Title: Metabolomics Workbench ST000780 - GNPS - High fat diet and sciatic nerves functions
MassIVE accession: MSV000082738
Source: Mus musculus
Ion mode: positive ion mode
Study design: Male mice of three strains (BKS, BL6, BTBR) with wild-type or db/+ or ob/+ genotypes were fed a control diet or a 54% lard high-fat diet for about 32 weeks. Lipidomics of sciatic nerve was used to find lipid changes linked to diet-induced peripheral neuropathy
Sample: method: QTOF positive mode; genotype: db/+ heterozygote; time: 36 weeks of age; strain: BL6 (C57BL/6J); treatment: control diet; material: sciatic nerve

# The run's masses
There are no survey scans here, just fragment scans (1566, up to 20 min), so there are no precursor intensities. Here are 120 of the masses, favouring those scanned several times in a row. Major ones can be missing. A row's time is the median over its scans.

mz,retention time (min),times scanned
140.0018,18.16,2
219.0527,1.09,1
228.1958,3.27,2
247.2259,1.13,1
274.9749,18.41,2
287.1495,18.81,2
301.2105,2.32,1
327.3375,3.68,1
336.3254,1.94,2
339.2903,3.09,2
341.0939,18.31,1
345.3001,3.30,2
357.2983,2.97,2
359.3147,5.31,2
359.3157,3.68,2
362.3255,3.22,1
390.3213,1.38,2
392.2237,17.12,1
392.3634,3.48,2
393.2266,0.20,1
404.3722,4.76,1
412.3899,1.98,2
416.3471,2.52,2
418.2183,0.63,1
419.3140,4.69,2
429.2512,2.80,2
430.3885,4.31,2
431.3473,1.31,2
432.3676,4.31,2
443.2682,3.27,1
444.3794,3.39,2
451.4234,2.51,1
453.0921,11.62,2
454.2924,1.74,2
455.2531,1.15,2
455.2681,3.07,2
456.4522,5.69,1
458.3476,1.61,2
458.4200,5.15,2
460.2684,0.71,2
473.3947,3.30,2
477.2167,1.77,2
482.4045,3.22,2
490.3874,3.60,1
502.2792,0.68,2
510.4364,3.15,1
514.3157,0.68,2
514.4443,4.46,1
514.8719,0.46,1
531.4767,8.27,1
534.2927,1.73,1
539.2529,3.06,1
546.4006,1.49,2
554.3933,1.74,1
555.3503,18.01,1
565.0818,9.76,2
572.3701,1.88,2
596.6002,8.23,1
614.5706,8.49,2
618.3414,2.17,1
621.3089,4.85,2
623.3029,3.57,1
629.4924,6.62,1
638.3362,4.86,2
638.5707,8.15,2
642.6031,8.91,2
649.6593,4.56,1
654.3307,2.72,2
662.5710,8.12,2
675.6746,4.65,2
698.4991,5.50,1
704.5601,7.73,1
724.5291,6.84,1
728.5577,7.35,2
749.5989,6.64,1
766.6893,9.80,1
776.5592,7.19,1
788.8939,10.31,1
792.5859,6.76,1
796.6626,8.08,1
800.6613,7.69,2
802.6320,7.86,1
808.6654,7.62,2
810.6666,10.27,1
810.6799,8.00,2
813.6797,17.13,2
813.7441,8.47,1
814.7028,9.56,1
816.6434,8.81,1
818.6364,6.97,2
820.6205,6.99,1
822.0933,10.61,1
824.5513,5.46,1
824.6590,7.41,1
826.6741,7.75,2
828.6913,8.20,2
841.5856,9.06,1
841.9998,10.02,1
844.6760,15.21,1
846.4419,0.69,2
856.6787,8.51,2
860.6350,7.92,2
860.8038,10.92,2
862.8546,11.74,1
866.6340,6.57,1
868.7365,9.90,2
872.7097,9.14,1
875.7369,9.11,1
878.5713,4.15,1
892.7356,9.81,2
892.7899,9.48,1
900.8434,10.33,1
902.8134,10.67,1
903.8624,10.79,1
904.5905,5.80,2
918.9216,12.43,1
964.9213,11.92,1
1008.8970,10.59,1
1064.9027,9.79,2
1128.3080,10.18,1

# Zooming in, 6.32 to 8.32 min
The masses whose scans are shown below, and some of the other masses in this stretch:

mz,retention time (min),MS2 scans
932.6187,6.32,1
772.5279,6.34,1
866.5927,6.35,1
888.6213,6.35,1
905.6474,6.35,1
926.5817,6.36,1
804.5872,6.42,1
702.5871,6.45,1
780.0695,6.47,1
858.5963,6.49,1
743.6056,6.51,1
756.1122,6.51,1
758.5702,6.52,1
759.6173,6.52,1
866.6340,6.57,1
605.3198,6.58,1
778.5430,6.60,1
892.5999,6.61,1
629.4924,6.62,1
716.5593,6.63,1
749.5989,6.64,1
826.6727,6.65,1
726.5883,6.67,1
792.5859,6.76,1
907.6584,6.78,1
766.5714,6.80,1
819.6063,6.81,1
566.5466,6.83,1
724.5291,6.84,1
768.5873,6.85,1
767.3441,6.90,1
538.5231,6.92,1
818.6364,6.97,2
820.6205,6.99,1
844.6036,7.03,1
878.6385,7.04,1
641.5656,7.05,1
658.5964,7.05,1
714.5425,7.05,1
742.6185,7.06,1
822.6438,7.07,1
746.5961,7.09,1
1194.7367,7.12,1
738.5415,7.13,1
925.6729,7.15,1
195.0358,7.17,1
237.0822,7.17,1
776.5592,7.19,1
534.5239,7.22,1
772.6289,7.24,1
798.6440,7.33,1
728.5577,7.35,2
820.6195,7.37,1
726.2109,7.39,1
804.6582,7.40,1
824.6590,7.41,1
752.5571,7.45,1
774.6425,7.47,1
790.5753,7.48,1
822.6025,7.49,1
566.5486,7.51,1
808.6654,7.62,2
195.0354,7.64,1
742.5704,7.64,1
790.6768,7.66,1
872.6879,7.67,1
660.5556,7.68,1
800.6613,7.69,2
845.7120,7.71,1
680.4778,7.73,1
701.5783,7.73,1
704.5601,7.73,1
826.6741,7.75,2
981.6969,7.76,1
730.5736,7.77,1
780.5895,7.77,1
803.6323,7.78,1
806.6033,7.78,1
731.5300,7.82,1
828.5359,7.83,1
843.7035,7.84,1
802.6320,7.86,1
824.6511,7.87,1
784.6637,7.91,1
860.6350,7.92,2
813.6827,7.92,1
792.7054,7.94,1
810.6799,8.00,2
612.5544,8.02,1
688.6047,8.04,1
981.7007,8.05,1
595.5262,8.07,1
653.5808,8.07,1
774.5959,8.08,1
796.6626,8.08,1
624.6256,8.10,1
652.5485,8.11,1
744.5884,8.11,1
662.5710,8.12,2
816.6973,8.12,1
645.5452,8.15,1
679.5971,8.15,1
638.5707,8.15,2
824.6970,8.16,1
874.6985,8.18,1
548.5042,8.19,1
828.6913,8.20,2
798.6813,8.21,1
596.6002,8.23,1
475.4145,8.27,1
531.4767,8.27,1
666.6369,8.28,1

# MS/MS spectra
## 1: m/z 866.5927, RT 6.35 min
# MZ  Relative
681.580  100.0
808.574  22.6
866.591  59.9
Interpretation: Ion formula C48H85NO10P+; adduct and structure open.

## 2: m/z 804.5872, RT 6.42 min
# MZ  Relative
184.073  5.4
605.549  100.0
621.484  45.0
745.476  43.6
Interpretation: Tentative composition C47H83NO7P+. The call may need more than this one scan.
Peak formulas, by exact mass: 184.073 = C5H15NO4P+; 605.549 = C39H73O4+ (C8H10NO3P lost); 621.484 = C34H70O7P+ (C13H13N lost)

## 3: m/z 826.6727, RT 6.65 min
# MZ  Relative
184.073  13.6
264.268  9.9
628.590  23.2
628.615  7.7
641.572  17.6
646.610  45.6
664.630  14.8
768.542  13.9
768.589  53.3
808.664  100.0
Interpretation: Tentatively the lipid PC O-40:3 (C48H92NO7P, [M+H]+).
Peak formulas, by exact mass: 184.073 = C5H15NO4P+; 264.268 = C18H34N+; 768.589 = C44H83NO7P+ (C4H10 lost); 808.664 = C48H91NO6P+ (H2O lost)

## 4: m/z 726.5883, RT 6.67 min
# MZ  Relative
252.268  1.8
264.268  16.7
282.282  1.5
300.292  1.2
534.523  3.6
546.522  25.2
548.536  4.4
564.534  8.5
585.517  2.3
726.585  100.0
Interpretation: hexosylceramide; HexCer 18:1;O2/18:1; C42H79NO8; [M+H]+.
Peak formulas, by exact mass: 252.268 = C17H34N+; 264.268 = C18H34N+; 282.282 = C18H36NO+; 300.292 = C18H38NO2+; 534.523 = C35H68NO2+ (C7H12O6 lost); 546.522 = C36H68NO2+ (C6H12O6 lost); 548.536 = C40H68+•; 564.534 = C36H70NO3+ (C6H10O5 lost); 726.585 = C42H80NO8+ precursor

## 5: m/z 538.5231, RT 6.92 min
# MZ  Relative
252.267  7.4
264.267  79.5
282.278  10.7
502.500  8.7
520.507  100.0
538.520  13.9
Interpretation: Tentatively the lipid Cer 34:1;O2 (C34H67NO3, [M+H]+).
Peak formulas, by exact mass: 264.267 = C18H34N+; 282.278 = C18H36NO+; 502.500 = C34H64NO+ (2 H2O lost); 520.507 = C34H66NO2+ (H2O lost); 538.520 = C34H68NO3+ precursor

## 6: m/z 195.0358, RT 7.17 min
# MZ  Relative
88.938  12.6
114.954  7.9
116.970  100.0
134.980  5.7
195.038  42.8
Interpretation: Likely inorganic or metal-containing ion.

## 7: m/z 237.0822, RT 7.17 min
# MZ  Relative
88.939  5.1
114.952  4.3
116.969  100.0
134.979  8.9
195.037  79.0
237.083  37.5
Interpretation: Likely inorganic or metal-containing ion.

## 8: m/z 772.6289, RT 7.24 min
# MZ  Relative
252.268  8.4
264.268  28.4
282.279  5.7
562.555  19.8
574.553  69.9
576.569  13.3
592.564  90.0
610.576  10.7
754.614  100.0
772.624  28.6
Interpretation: Ion formula C44H86NO9+; adduct and structure open.
Peak formulas, by exact mass: 252.268 = C17H34N+; 264.268 = C18H34N+; 282.279 = C18H36NO+; 562.555 = C37H72NO2+; 574.553 = C38H72NO2+ (C6H14O7 lost); 576.569 = C38H74NO2+ (C6H12O7 lost); 592.564 = C38H74NO3+ (C6H12O6 lost); 610.576 = C38H76NO4+ (C6H10O5 lost); 772.624 = C44H86NO9+ precursor

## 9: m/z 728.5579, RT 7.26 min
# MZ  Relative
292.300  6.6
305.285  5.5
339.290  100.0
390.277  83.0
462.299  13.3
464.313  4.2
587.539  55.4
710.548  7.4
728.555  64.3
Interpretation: Likely formula C41H78NO7P ([M+H]+, ion C41H79NO7P+).
Peak formulas, by exact mass: 292.300 = C20H38N+; 305.285 = C21H37O+; 339.290 = C21H39O3+; 390.277 = C20H41NO4P+; 462.299 = C23H45NO6P+; 464.313 = C23H47NO6P+; 587.539 = C39H71O3+ (C2H8NO4P lost); 710.548 = C41H77NO6P+ (H2O lost); 728.555 = C41H79NO7P+ precursor

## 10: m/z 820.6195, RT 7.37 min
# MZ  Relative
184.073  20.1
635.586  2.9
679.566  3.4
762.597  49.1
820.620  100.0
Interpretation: Likely the lipid PC O-40:6 (C48H86NO7P, [M+H]+).
Peak formulas, by exact mass: 184.073 = C5H15NO4P+; 762.597 = C46H83O6P+•; 820.620 = C48H87NO7P+ precursor

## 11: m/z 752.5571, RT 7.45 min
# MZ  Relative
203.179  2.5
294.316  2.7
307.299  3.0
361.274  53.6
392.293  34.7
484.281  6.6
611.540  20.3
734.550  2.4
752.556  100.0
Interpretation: Lipid PE O-38:5 (C43H78NO7P, [M+H]+); chains and positions are not fixed.
Peak formulas, by exact mass: 203.179 = C15H23+; 294.316 = C20H40N+; 307.299 = C21H39O+; 361.274 = C23H37O3+; 484.281 = C25H43NO6P+; 611.540 = C41H71O3+ (C2H8NO4P lost); 734.550 = C43H77NO6P+ (H2O lost); 752.556 = C43H79NO7P+ precursor

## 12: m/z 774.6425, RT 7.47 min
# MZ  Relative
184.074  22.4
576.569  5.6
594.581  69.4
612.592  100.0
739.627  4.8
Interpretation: Likely the lipid HexCer 38:0;O3 (C44H87NO9, [M+H]+).
Peak formulas, by exact mass: 576.569 = C38H74NO2+ (C6H14O7 lost); 594.581 = C38H76NO3+ (C6H12O6 lost); 612.592 = C38H78NO4+ (C6H10O5 lost)

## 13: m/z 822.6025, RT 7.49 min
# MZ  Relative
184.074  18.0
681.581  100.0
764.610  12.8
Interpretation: Ion formula C47H85NO8P+; adduct and structure open.

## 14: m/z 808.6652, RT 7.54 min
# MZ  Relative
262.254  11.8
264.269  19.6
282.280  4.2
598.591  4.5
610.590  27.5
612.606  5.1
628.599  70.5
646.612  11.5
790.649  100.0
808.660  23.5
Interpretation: Ion formula C48H90NO8+; adduct and structure open. Likely class: Sphingolipids.
Peak formulas, by exact mass: 262.254 = C18H32N+; 264.269 = C18H34N+; 282.280 = C18H36NO+; 646.612 = C42H80NO3+ (C6H10O5 lost); 808.660 = C48H90NO8+ precursor

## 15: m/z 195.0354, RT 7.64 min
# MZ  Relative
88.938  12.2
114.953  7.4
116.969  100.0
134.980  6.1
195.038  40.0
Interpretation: Likely inorganic or metal-containing ion.

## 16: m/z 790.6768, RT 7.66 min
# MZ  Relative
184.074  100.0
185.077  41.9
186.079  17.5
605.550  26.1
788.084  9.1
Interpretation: Tentatively the lipid SM 39:1;O2 (C44H89N2O6P, [M+NH4]+). This ion alone may not settle the call.
Peak formulas, by exact mass: 184.074 = C5H15NO4P+

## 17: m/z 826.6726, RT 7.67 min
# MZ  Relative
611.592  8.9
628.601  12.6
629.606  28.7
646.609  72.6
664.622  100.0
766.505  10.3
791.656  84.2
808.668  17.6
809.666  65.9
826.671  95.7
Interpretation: Tentatively the lipid HexCer 42:2;O3 (C48H91NO9, [M+H]+).
Peak formulas, by exact mass: 646.609 = C46H78O+•; 664.622 = C42H82NO4+ (C6H10O5 lost); 808.668 = C48H90NO8+ (H2O lost); 826.671 = C48H92NO9+ precursor

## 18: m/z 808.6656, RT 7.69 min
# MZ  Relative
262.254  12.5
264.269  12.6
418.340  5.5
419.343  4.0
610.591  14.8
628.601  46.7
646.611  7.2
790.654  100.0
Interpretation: Likely formula C48H89NO8 ([M+H]+, ion C48H90NO8+).
Peak formulas, by exact mass: 262.254 = C18H32N+; 264.269 = C18H34N+; 646.611 = C42H80NO3+ (C6H10O5 lost); 790.654 = C48H88NO7+ (H2O lost)

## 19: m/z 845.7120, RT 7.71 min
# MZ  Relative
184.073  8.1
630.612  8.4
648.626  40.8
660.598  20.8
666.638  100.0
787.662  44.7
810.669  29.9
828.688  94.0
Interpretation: Tentatively the lipid HexCer 42:1;O3 (C48H93NO9, [M+NH4]+). This scan alone may not settle the call.
Peak formulas, by exact mass: 648.626 = C42H82NO3+ (C6H15NO6 lost); 666.638 = C42H84NO4+ (C6H13NO5 lost); 787.662 = C46H91O9+ (C2H6N2 lost)

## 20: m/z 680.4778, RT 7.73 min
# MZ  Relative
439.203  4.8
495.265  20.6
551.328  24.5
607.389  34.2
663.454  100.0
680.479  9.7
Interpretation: Likely Tris(2,4-di-tert-butylphenyl)phosphate, CC(C)(C)c1ccc(OP(=O)(Oc2ccc(C(C)(C)C)cc2C(C)(C)C)Oc2ccc(C(C)(C)C)cc2C(C)(C)C)c(C(C)(C)C)c1 (C42H63O4P, [M+NH4]+). Likely class: Organic phosphoric acids and derivatives.
Chance of each structure for C42H63O4P [M+NH4]+: Tris(2,4-di-tert-butylphenyl)phosphate, CC(C)(C)c1ccc(OP(=O)(Oc2ccc(C(C)(C)C)cc2C(C)(C)C)Oc2ccc(C(C)(C)C)cc2C(C)(C)C)c(C(C)(C)C)c1: 73%; tris(3,5-ditert-butylphenyl) phosphate, CC(C)(C)c1cc(OP(=O)(Oc2cc(C(C)(C)C)cc(C(C)(C)C)c2)Oc2cc(C(C)(C)C)cc(C(C)(C)C)c2)cc(C(C)(C)C)c1: 4%; not listed: 23%
Peak formulas, by exact mass: 439.203 = C26H32O4P+; 495.265 = C30H40O4P+ (C12H27N lost); 551.328 = C34H48O4P+ (C8H19N lost); 607.389 = C38H56O4P+ (C4H11N lost); 663.454 = C42H64O4P+ (NH3 lost); 680.479 = C42H67NO4P+ precursor

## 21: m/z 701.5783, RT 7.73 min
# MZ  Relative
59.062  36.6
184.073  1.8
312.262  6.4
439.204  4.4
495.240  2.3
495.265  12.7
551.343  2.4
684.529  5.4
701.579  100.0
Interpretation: Tentative composition C43H77N2O5+. This ion alone may not settle the call.

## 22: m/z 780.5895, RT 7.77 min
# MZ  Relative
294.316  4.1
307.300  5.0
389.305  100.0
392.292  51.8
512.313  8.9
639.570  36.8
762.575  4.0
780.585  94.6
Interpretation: Tentatively the lipid PE O-40:5 (C45H82NO7P, [M+H]+).
Peak formulas, by exact mass: 294.316 = C20H40N+; 307.300 = C21H39O+; 389.305 = C25H41O3+; 392.292 = C20H43NO4P+; 512.313 = C27H47NO6P+; 639.570 = C43H75O3+ (C2H8NO4P lost); 780.585 = C45H83NO7P+ precursor

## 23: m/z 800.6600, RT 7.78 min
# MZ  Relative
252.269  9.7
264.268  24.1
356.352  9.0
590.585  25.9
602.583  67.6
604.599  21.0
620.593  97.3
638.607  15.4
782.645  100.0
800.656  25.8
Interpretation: Ion formula C46H90NO9+; adduct and structure open. Likely class: Fatty Acyls.
Peak formulas, by exact mass: 252.269 = C17H34N+; 264.268 = C18H34N+; 356.352 = C22H46NO2+; 590.585 = C39H76NO2+; 602.583 = C44H74+•; 604.599 = C44H76+•; 620.593 = C44H76O+•; 638.607 = C40H80NO4+ (C6H10O5 lost); 800.656 = C46H90NO9+ precursor

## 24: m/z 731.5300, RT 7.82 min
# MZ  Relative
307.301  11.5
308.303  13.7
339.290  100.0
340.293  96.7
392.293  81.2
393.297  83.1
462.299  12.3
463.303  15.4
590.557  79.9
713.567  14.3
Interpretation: Tentatively the lipid PE 34:3 (C39H72NO8P, [M+NH4]+).

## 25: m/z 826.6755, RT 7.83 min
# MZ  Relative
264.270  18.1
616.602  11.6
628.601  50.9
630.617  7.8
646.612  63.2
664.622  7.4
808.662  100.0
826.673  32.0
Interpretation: Likely formula C48H91NO9 ([M+H]+, ion C48H92NO9+).
Peak formulas, by exact mass: 264.270 = C18H34N+; 616.602 = C41H78NO2+; 630.617 = C42H80NO2+ (C6H12O7 lost); 646.612 = C42H80NO3+ (C6H12O6 lost); 664.622 = C42H82NO4+ (C6H10O5 lost); 808.662 = C48H90NO8+ (H2O lost); 826.673 = C48H92NO9+ precursor

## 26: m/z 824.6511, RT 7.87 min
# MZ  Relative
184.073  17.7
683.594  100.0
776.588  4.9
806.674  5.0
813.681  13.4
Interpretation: Likely formula C48H90NO7P ([M+H]+, ion C48H91NO7P+).
Peak formulas, by exact mass: 184.073 = C5H15NO4P+

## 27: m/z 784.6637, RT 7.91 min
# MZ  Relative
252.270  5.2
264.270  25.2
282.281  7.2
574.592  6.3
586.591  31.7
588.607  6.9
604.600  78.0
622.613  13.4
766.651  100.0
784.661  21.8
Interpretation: Ion formula C46H90NO8+; adduct and structure open.
Peak formulas, by exact mass: 252.270 = C17H34N+; 264.270 = C18H34N+; 282.281 = C18H36NO+; 574.592 = C39H76NO+; 586.591 = C40H76NO+ (C6H14O7 lost); 588.607 = C40H78NO+ (C6H12O7 lost); 604.600 = C40H78NO2+ (C6H12O6 lost); 622.613 = C40H80NO3+ (C6H10O5 lost); 784.661 = C46H90NO8+ precursor

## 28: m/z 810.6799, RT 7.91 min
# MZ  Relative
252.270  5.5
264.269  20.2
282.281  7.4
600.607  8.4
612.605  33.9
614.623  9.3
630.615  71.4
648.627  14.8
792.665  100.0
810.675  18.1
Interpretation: Ion formula C48H92NO8+; adduct and structure open.
Peak formulas, by exact mass: 252.270 = C17H34N+; 264.269 = C18H34N+; 282.281 = C18H36NO+; 600.607 = C41H78NO+; 614.623 = C42H80NO+ (C6H12O7 lost); 630.615 = C46H78+•; 648.627 = C42H82NO3+ (C6H10O5 lost); 810.675 = C48H92NO8+ precursor

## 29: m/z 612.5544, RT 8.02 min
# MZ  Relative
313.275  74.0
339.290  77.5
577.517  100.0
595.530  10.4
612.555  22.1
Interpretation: Fragments are those of a diacylglycerol. Mass fits DG 16:0_18:1, C37H70O5, as [M+NH4]+.
Peak formulas, by exact mass: 313.275 = C19H37O3+; 339.290 = C21H39O3+; 577.517 = C37H69O4+ (H2O + NH3 lost); 595.530 = C37H71O5+ (NH3 lost); 612.555 = C37H74NO5+ precursor

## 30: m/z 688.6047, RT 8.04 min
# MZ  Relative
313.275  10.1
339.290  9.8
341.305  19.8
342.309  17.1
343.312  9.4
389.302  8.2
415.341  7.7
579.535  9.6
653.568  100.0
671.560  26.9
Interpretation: Likely formula C40H78O7 ([M+NH4]+, ion C40H82NO7+).
Chance of each structure for C40H78O7 [M+NH4]+: CCCCCCCCCCCCCCCCCC(=O)OCC(COC(=O)CCCCCCCCCCCCCCC)OCC(O)CO: 11%; CCCCCCCCCCCCCCCCCC(=O)OCC(CO)OC(CO)COC(=O)CCCCCCCCCCCCCCC: 3%; not listed: 86%
Peak formulas, by exact mass: 313.275 = C19H37O3+; 339.290 = C21H39O3+; 341.305 = C21H41O3+; 415.341 = C24H47O5+; 579.535 = C37H71O4+; 653.568 = C40H77O6+ (H2O + NH3 lost)

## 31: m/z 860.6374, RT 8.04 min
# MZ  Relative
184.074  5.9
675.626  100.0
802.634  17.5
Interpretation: Level 3: PS 41:1 | C47H90NO10P | [M+H]+.
Peak formulas, by exact mass: 802.634 = C45H89NO8P+ (C2H2O2 lost)

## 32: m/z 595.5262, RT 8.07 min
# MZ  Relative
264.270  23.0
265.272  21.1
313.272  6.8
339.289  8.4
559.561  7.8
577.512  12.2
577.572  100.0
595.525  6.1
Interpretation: Elutes with scan 29, and together they fit one molecule, C37H70O5, as [M+NH4]+ there and [M+H]+ here. So this ion is probably C37H71O5+.

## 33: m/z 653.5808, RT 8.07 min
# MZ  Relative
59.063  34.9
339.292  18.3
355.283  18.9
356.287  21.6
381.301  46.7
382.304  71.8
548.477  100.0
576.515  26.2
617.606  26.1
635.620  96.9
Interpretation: Ion formula C39H77N2O5+; adduct and structure open. This ion alone may not settle the call.

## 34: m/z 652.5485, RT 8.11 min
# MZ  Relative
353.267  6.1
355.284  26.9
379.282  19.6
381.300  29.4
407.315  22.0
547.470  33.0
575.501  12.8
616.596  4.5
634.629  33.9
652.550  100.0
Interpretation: Ion formula C39H74NO6+; adduct and structure open.
Peak formulas, by exact mass: 353.267 = C21H37O4+; 355.284 = C21H39O4+; 379.282 = C23H39O4+; 381.300 = C23H41O4+; 407.315 = C25H43O4+; 547.470 = C35H63O4+ (C4H11NO2 lost); 575.501 = C37H67O4+ (C2H7NO2 lost); 652.550 = C39H74NO6+ precursor

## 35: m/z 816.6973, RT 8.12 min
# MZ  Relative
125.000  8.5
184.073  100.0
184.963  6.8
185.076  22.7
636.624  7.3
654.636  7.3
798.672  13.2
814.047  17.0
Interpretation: Tentatively the lipid SM 42:1;O2 (C47H95N2O6P, [M+H]+). The selected precursor is its M+1 isotope peak.

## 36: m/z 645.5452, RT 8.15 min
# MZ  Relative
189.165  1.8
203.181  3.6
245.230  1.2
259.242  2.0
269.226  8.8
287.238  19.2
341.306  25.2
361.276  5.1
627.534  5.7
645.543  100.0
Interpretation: Tentative composition C41H73O5+.
Peak formulas, by exact mass: 189.165 = C14H21+; 203.181 = C15H23+; 259.242 = C19H31+; 269.226 = C20H29+; 287.238 = C20H31O+; 341.306 = C21H41O3+; 361.276 = C23H37O3+; 627.534 = C41H71O4+ (H2O lost); 645.543 = C41H73O5+ precursor

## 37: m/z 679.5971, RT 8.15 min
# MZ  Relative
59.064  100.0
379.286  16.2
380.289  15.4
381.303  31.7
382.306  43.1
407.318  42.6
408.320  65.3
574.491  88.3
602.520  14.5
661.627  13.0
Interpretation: Tentative composition C41H79N2O5+. This ion alone may not settle the call.

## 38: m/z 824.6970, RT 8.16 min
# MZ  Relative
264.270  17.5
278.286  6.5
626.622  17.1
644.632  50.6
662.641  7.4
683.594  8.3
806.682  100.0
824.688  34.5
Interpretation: Ion formula C49H94NO8+; adduct and structure open.

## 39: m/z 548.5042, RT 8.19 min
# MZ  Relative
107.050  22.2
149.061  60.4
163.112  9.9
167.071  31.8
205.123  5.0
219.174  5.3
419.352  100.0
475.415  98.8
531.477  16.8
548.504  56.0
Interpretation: Likely Irganox 1076, CCCCCCCCCCCCCCCCCCOC(=O)CCc1cc(C(C)(C)C)c(O)c(C(C)(C)C)c1 or a close isomer (C35H62O3, [M+NH4]+).
Peak formulas, by exact mass: 107.050 = C7H7O+; 149.061 = C9H9O2+; 163.112 = C11H15O+; 167.071 = C9H11O3+; 205.123 = C13H17O2+; 219.174 = C15H23O+; 419.352 = C27H47O3+ (C8H19N lost); 475.415 = C31H55O3+ (C4H11N lost); 531.477 = C35H63O3+ (NH3 lost); 548.504 = C35H66NO3+ precursor

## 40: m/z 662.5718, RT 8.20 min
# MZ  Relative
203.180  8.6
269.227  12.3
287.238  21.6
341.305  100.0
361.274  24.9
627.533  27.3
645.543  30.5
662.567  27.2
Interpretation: The fragments point to diacylglycerol: DG 18:0_20:4, C41H72O5, [M+NH4]+.
Peak formulas, by exact mass: 203.180 = C15H23+; 269.227 = C20H29+; 287.238 = C20H31O+; 341.305 = C21H41O3+; 361.274 = C23H37O3+; 627.533 = C41H71O4+ (H2O + NH3 lost); 645.543 = C41H73O5+ (NH3 lost); 662.567 = C41H76NO5+ precursor

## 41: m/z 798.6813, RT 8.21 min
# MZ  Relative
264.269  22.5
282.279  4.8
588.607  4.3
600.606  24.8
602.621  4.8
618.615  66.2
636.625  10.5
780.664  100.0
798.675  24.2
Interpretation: Ion formula C47H92NO8+; adduct and structure open.
Peak formulas, by exact mass: 264.269 = C18H34N+; 282.279 = C18H36NO+; 588.607 = C40H78NO+; 600.606 = C41H78NO+ (C6H14O7 lost); 602.621 = C41H80NO+ (C6H12O7 lost); 618.615 = C45H78+•; 636.625 = C41H82NO3+ (C6H10O5 lost); 798.675 = C47H92NO8+ precursor

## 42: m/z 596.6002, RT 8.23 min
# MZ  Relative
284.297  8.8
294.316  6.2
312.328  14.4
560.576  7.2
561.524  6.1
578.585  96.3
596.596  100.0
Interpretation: Tentatively the lipid Cer 38:0;O2 (C38H77NO3, [M+H]+).
Peak formulas, by exact mass: 294.316 = C20H40N+; 312.328 = C20H42NO+; 560.576 = C38H74NO+ (2 H2O lost); 578.585 = C38H76NO2+ (H2O lost); 596.596 = C38H78NO3+ precursor

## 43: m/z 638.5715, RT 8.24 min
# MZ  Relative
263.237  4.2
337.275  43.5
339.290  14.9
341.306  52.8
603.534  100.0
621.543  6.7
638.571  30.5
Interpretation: Level 3: DG 36:2 | C39H72O5 | [M+NH4]+.
Peak formulas, by exact mass: 263.237 = C18H31O+; 337.275 = C21H37O3+; 339.290 = C21H39O3+; 341.306 = C21H41O3+; 603.534 = C39H71O4+ (H2O + NH3 lost); 621.543 = C39H73O5+ (NH3 lost); 638.571 = C39H76NO5+ precursor

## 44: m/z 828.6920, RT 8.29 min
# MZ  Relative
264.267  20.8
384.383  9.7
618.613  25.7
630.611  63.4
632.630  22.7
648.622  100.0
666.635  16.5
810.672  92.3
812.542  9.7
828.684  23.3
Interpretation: Likely formula C48H93NO9 ([M+H]+, ion C48H94NO9+).
Peak formulas, by exact mass: 264.267 = C18H34N+; 384.383 = C24H50NO2+; 618.613 = C45H78+•; 630.611 = C46H78+•; 632.630 = C46H80+•; 648.622 = C46H80O+•; 666.635 = C46H82O2+•

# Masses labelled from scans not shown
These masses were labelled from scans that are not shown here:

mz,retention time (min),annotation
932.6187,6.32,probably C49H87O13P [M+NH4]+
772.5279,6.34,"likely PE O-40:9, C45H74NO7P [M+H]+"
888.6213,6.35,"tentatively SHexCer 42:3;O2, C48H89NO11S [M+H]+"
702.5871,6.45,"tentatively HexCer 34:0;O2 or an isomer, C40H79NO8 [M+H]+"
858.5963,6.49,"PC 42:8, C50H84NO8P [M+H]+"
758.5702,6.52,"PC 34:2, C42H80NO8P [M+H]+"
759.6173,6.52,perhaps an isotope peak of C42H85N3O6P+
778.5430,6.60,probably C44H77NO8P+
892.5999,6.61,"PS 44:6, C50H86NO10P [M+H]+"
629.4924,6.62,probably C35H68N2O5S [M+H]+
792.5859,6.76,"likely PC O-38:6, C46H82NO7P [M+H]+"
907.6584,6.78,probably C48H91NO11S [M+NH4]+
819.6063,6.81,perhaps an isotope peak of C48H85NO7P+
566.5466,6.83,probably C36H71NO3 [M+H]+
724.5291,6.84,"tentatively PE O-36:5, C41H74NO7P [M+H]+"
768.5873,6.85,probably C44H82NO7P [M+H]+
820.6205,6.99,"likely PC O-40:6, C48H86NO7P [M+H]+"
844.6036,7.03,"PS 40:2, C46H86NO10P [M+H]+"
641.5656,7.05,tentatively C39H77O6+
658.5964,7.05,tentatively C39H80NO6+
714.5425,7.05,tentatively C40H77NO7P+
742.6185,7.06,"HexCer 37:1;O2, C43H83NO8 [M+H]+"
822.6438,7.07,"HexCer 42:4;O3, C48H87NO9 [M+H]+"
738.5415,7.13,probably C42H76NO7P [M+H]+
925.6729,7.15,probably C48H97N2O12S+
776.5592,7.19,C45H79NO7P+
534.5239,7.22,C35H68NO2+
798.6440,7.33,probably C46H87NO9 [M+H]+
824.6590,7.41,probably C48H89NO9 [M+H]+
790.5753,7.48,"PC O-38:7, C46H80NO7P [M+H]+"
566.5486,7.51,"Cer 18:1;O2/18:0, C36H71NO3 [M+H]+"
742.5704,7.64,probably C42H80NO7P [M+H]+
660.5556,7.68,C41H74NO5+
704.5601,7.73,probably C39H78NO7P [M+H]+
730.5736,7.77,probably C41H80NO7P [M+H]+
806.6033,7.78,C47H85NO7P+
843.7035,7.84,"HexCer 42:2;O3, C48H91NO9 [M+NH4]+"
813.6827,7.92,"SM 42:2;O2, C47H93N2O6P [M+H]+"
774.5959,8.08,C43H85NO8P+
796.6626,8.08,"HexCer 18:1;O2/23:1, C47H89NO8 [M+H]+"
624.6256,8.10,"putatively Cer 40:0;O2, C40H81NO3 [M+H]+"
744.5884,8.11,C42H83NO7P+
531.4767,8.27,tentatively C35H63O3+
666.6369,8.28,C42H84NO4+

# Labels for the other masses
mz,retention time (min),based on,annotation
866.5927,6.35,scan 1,probably C48H85NO10P+
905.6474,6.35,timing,probably [M+NH4]+ of the molecule that gives 888.6213 (tentatively SHexCer 42:3;O2)
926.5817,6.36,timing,probably [M+K]+ of the molecule that gives 888.6213 (tentatively SHexCer 42:3;O2)
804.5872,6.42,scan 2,tentatively C47H83NO7P+
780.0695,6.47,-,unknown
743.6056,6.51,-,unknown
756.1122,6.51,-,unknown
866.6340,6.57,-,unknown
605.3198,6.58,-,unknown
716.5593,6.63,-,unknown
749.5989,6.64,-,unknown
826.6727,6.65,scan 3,"tentatively PC O-40:3, C48H92NO7P [M+H]+"
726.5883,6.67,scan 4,"HexCer 18:1;O2/18:1, C42H79NO8 [M+H]+"
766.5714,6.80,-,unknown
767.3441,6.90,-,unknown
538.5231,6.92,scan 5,"tentatively Cer 34:1;O2, C34H67NO3 [M+H]+"
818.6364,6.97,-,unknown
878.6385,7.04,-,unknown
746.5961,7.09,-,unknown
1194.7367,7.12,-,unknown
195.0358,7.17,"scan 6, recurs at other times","probably an inorganic or metal-containing ion (perhaps background, or a peak's tail)"
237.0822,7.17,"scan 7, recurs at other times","probably an inorganic or metal-containing ion (perhaps background, or a peak's tail)"
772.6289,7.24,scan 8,C44H86NO9+
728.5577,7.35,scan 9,probably C41H78NO7P [M+H]+
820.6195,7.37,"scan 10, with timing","likely PC O-40:6, C48H86NO7P [M+H]+, though it may just be [M+Na]+ of the molecule that gives 798.6440 (C46H87NO9)"
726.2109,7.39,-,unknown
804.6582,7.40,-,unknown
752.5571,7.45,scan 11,"PE O-38:5, C43H78NO7P [M+H]+"
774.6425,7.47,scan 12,"likely HexCer 38:0;O3, C44H87NO9 [M+H]+"
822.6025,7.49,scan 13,probably C47H85NO8P+
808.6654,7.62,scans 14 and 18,probably C48H89NO8 [M+H]+
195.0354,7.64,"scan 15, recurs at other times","probably an inorganic or metal-containing ion (perhaps background, or a peak's tail)"
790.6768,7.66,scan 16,"tentatively SM 39:1;O2, C44H89N2O6P [M+NH4]+"
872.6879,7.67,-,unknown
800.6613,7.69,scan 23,C46H90NO9+
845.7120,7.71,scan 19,"tentatively HexCer 42:1;O3, C48H93NO9 [M+NH4]+"
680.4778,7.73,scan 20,"likely Tris(2,4-di-tert-butylphenyl)phosphate, C42H63O4P [M+NH4]+, usually a lab contaminant"
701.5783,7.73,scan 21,tentatively C43H77N2O5+
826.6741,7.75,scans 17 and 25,"tentatively HexCer 42:2;O3, C48H91NO9 [M+H]+"
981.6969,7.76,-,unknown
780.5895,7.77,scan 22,"tentatively PE O-40:5, C45H82NO7P [M+H]+"
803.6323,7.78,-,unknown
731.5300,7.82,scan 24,"tentatively PE 34:3, C39H72NO8P [M+NH4]+"
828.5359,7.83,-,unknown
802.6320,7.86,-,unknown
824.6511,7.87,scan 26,probably C48H90NO7P [M+H]+
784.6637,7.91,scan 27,C46H90NO8+
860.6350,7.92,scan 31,"PS 41:1, C47H90NO10P [M+H]+"
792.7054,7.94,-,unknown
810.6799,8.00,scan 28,C48H92NO8+
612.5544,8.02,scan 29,"DG 16:0_18:1, C37H70O5 [M+NH4]+"
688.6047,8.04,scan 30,probably C40H78O7 [M+NH4]+
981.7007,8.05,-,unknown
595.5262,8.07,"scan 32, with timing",probably [M+H]+ of the molecule that gives 612.5544 (DG 16:0_18:1)
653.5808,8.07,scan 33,probably C39H77N2O5+
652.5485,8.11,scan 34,C39H74NO6+
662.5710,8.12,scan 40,"DG 18:0_20:4, C41H72O5 [M+NH4]+"
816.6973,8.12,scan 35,perhaps an isotope peak of C47H96N2O6P+
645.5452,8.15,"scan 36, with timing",probably [M+H]+ of the molecule that gives 662.5710 (DG 18:0_20:4)
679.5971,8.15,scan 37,tentatively C41H79N2O5+
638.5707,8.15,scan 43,"DG 36:2, C39H72O5 [M+NH4]+"
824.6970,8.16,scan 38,probably C49H94NO8+
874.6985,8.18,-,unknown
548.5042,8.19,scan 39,"likely Irganox 1076 or an isomer, C35H62O3 [M+NH4]+, usually a lab contaminant"
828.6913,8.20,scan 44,probably C48H93NO9 [M+H]+
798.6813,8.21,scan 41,C47H92NO8+
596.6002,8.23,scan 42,"tentatively Cer 38:0;O2, C38H77NO3 [M+H]+"
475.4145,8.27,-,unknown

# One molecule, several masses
- At 6.35 min, 3 masses probably come from one molecule, tentatively SHexCer 42:3;O2 (C48H89NO11S): 888.6213 [M+H]+, 905.6474 [M+NH4]+ and 926.5817 [M+K]+.
- At 8.02 min, 2 masses probably come from one molecule, DG 16:0_18:1 (C37H70O5): 612.5544 [M+NH4]+ and 595.5262 [M+H]+.
- At 8.12 min, 2 masses probably come from one molecule, DG 18:0_20:4 (C41H72O5): 662.5710 [M+NH4]+ and 645.5452 [M+H]+.